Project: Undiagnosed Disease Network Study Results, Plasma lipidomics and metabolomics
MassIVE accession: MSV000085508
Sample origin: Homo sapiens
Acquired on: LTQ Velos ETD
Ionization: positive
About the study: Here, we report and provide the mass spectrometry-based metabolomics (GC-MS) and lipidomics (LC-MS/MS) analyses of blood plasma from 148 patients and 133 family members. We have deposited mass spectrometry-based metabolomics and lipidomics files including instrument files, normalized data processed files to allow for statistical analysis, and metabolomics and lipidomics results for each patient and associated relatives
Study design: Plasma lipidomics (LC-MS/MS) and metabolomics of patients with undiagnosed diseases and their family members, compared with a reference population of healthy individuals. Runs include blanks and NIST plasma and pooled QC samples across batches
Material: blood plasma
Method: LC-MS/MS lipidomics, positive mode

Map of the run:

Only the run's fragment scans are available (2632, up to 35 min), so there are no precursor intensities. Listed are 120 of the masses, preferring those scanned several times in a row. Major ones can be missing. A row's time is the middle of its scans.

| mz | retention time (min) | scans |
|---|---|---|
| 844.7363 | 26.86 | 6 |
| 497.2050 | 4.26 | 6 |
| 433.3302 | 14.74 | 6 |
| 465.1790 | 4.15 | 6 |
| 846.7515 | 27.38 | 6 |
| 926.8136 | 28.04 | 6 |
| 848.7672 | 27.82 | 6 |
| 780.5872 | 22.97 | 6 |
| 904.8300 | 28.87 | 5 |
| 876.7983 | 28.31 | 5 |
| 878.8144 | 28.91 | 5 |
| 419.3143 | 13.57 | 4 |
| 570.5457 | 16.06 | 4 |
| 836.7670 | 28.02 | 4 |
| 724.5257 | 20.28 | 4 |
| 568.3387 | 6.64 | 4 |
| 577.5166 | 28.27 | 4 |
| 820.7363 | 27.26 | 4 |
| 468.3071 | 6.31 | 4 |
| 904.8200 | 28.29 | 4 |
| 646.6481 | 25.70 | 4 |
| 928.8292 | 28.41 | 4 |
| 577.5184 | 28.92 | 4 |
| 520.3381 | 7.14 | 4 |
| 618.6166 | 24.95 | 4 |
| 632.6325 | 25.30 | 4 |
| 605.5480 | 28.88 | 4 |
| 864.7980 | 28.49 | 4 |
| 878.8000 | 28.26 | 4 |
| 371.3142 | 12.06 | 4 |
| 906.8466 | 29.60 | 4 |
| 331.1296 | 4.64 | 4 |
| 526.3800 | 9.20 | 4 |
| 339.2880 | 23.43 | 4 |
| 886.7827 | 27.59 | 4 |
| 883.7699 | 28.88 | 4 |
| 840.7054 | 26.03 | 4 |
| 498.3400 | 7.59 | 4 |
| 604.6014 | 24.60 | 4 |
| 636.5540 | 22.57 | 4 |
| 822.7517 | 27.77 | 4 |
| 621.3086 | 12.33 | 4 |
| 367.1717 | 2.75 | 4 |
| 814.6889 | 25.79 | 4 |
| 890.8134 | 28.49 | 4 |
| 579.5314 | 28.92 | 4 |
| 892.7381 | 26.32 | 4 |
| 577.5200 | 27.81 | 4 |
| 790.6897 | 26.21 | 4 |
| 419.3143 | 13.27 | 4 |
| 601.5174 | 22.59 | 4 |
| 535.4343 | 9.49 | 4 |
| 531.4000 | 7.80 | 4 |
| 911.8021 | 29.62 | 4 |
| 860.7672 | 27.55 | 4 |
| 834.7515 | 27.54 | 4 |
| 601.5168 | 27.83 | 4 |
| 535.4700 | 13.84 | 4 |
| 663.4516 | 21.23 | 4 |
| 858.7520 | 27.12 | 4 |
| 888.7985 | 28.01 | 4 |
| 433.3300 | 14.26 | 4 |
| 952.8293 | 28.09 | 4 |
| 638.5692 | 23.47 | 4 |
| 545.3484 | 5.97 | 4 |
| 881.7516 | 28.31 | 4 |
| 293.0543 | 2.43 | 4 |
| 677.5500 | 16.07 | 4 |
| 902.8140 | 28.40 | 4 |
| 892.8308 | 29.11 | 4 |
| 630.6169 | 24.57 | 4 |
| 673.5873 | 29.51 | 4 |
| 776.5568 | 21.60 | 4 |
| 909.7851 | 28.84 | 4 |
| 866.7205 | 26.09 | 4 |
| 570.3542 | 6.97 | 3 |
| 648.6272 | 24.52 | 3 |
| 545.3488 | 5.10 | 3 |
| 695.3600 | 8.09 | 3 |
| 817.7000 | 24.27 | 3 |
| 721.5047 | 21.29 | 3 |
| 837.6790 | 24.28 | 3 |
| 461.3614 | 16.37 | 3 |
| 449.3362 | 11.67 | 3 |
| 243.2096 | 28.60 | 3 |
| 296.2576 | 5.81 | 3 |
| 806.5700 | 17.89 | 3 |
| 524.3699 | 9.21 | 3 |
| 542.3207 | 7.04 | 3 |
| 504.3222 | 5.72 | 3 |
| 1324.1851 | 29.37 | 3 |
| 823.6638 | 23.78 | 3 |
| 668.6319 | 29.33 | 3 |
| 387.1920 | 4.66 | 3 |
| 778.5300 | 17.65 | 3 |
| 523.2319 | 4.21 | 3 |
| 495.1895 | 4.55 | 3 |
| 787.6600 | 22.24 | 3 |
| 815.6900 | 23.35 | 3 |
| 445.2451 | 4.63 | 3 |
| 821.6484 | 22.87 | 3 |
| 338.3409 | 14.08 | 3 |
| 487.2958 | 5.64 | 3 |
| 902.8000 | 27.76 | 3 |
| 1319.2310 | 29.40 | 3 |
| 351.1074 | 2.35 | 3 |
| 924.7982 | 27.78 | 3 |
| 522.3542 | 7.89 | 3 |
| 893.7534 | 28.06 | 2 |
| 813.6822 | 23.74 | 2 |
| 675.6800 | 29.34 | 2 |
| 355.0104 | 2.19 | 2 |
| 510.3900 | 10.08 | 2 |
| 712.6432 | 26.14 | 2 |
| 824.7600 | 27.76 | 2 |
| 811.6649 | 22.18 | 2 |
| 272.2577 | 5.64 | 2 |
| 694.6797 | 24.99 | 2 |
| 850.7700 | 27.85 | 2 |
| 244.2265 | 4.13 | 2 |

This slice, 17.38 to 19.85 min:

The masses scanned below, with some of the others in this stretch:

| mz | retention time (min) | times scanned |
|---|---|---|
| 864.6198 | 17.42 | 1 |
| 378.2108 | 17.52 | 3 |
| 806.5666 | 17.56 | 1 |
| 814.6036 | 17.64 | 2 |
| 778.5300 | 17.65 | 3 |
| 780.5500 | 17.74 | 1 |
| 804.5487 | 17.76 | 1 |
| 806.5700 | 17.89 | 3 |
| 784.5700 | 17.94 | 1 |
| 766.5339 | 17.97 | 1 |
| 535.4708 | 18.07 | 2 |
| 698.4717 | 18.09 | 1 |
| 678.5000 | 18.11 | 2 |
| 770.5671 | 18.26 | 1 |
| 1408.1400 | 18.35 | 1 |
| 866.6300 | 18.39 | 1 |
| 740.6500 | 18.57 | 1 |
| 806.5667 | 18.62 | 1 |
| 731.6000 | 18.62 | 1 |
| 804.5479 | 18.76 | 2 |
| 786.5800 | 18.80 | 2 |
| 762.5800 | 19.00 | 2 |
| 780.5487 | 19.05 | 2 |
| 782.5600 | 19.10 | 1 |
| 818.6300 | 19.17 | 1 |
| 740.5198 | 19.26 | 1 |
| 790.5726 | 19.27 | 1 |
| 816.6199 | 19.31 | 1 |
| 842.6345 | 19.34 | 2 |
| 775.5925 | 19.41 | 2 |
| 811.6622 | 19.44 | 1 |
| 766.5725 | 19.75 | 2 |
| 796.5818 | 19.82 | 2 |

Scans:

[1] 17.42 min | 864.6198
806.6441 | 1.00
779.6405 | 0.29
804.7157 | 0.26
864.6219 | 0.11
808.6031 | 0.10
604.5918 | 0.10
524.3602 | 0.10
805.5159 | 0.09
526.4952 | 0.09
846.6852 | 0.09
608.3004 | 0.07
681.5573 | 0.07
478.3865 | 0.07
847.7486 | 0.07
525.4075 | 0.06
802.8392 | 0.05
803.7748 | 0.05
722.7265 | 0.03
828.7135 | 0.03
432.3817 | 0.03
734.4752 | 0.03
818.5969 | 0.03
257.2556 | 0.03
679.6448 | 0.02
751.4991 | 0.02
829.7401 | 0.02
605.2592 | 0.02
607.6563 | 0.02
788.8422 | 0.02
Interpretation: Best ion formula, uncertain: C46H90NO11S+. A better scan would help confirm this. Confidence 0.71.

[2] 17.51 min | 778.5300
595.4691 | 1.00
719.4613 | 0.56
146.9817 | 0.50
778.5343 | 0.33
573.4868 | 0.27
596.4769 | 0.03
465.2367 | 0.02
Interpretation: Assigned product ions: 719.4613 C39H69NaO8P+, 573.4868 C37H65O4+, 146.9817 C2H5NaO4P+. Best ion formula, uncertain: C42H78NNaO8P+. Confidence 0.51. Class: Glycerophospholipids.

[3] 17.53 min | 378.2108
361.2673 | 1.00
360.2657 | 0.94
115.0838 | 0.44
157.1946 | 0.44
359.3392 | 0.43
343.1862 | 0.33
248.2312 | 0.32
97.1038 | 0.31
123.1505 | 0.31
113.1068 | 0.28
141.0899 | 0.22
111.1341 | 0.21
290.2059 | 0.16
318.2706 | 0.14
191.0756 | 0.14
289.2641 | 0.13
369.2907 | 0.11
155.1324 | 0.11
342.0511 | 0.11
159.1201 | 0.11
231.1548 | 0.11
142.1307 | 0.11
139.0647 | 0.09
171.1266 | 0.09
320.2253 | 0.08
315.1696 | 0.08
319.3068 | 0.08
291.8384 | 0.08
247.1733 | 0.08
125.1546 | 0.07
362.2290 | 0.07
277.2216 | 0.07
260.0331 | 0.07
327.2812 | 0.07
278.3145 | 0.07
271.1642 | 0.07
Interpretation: Small ions: 157.1946 C11H25+, 113.1068 C6H13N2+.

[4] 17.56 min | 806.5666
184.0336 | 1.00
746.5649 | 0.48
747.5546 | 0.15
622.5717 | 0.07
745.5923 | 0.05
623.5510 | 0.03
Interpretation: Best ion formula, uncertain: C46H81NO8P+. A better scan would help confirm this.

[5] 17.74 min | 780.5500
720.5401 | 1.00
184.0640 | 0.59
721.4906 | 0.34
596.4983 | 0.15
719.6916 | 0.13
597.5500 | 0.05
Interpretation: Best ion formula, uncertain: C44H79NO8P+.

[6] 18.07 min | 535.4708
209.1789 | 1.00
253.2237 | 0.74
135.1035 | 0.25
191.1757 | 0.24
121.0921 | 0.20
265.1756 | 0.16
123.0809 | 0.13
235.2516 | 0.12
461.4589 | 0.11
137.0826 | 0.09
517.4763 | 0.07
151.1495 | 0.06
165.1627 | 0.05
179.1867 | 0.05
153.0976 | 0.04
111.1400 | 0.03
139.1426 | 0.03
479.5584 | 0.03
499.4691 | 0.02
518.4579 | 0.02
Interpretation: The ion is C34H63O4+. A better scan would help confirm this.

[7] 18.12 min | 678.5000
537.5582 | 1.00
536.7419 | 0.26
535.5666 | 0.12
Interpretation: Reads as inorganic or metal-containing ion. A better scan would help confirm this. Confidence 0.78.

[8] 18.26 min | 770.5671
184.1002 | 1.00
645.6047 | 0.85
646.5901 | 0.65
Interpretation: Tentatively the lipid PE 38:3 (C43H80NO8P, [M+H]+). Confidence 0.56.

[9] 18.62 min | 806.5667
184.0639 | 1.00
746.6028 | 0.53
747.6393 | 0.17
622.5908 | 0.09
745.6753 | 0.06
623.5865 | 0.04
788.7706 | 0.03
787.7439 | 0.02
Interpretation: Best ion formula, uncertain: C46H81NO8P+. Confidence 0.82.

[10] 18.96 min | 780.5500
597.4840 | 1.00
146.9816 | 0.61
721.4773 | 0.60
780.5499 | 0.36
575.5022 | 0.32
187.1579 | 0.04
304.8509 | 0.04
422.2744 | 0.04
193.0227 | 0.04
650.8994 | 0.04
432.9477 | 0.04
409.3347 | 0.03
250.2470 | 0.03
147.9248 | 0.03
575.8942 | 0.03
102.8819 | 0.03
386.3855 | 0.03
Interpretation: Mass differences fit C3H9N to 721.4773. Assigned ions: 721.4773 C39H71NaO8P+, 146.9816 C2H5NaO4P+. Ion C42H80NNaO8P+, likely [M+Na]+ of C42H80NO8P; structure open. Confidence 0.81. Class: Glycerophospholipids.

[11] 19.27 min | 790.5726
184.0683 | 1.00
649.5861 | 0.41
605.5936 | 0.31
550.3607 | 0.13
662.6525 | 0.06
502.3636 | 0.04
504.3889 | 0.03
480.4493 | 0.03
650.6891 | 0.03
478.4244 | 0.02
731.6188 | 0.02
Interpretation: Best ion formula, uncertain: C46H81NO7P+. Much of the strong signal is not assigned to this ion.

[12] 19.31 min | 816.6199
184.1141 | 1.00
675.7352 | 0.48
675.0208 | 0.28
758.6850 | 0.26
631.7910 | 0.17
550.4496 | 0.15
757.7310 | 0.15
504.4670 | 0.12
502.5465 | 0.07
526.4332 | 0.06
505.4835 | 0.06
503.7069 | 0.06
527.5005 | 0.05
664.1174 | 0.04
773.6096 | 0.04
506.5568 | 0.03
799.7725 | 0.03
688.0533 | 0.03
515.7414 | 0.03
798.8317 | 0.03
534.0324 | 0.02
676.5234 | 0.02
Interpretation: Best ion formula, uncertain: C44H87N3O8P+. Another ion of the same compound would help confirm this.

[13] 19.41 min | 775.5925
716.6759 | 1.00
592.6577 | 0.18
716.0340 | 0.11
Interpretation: Best ion formula, uncertain: C42H84N2O8P+. A better scan would help confirm this. Much of the strong signal is not assigned to this ion.

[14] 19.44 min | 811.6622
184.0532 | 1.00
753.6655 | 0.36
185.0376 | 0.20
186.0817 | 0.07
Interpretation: Best ion formula, uncertain: C47H92N2O6P+. A better scan would help confirm this.

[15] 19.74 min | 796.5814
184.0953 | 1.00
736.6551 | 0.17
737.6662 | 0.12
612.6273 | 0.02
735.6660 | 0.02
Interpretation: Best ion formula, uncertain: C45H83NO8P+. A better scan would help confirm this.

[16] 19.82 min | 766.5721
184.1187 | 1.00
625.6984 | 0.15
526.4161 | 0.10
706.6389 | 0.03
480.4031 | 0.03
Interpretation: Best ion formula, uncertain: C44H81NO7P+. Much of the strong signal is not assigned to this ion.

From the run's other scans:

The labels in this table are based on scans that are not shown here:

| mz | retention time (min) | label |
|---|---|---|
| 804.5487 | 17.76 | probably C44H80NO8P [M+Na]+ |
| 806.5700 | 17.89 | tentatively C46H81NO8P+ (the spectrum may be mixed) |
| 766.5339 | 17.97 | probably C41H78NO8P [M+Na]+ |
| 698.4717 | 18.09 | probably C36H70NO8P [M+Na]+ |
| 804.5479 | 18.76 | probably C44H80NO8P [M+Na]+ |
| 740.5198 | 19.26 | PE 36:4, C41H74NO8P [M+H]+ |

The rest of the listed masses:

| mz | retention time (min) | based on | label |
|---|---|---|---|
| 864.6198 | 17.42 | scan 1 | tentatively C46H90NO11S+ |
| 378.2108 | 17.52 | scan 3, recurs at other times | not assigned (perhaps background, or a peak's tail) |
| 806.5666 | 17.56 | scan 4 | tentatively C46H81NO8P+ |
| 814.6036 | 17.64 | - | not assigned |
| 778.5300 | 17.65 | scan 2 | tentatively C42H78NNaO8P+ |
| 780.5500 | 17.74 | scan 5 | tentatively C44H79NO8P+ |
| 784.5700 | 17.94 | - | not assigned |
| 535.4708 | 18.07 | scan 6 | probably C34H63O4+ |
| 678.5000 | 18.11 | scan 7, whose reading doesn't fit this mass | not assigned |
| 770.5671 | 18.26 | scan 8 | tentatively PE 38:3, C43H80NO8P [M+H]+ |
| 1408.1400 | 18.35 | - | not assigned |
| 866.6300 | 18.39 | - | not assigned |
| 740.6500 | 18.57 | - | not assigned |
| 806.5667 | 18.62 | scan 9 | tentatively C46H81NO8P+ |
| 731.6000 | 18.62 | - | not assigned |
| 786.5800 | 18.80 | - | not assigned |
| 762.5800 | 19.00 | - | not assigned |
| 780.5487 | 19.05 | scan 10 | probably C42H80NO8P [M+Na]+ |
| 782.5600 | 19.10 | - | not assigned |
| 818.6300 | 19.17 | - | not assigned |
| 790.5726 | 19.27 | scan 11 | tentatively C46H81NO7P+ (the spectrum may be mixed) |
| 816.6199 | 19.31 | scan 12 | tentatively C44H87N3O8P+ |
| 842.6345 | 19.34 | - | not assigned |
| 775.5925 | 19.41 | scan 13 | tentatively C42H84N2O8P+ (the spectrum may be mixed) |
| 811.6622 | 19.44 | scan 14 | tentatively C47H92N2O6P+ |
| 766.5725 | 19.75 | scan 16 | tentatively C44H81NO7P+ (the spectrum may be mixed) |
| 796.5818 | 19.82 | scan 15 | tentatively C45H83NO8P+ |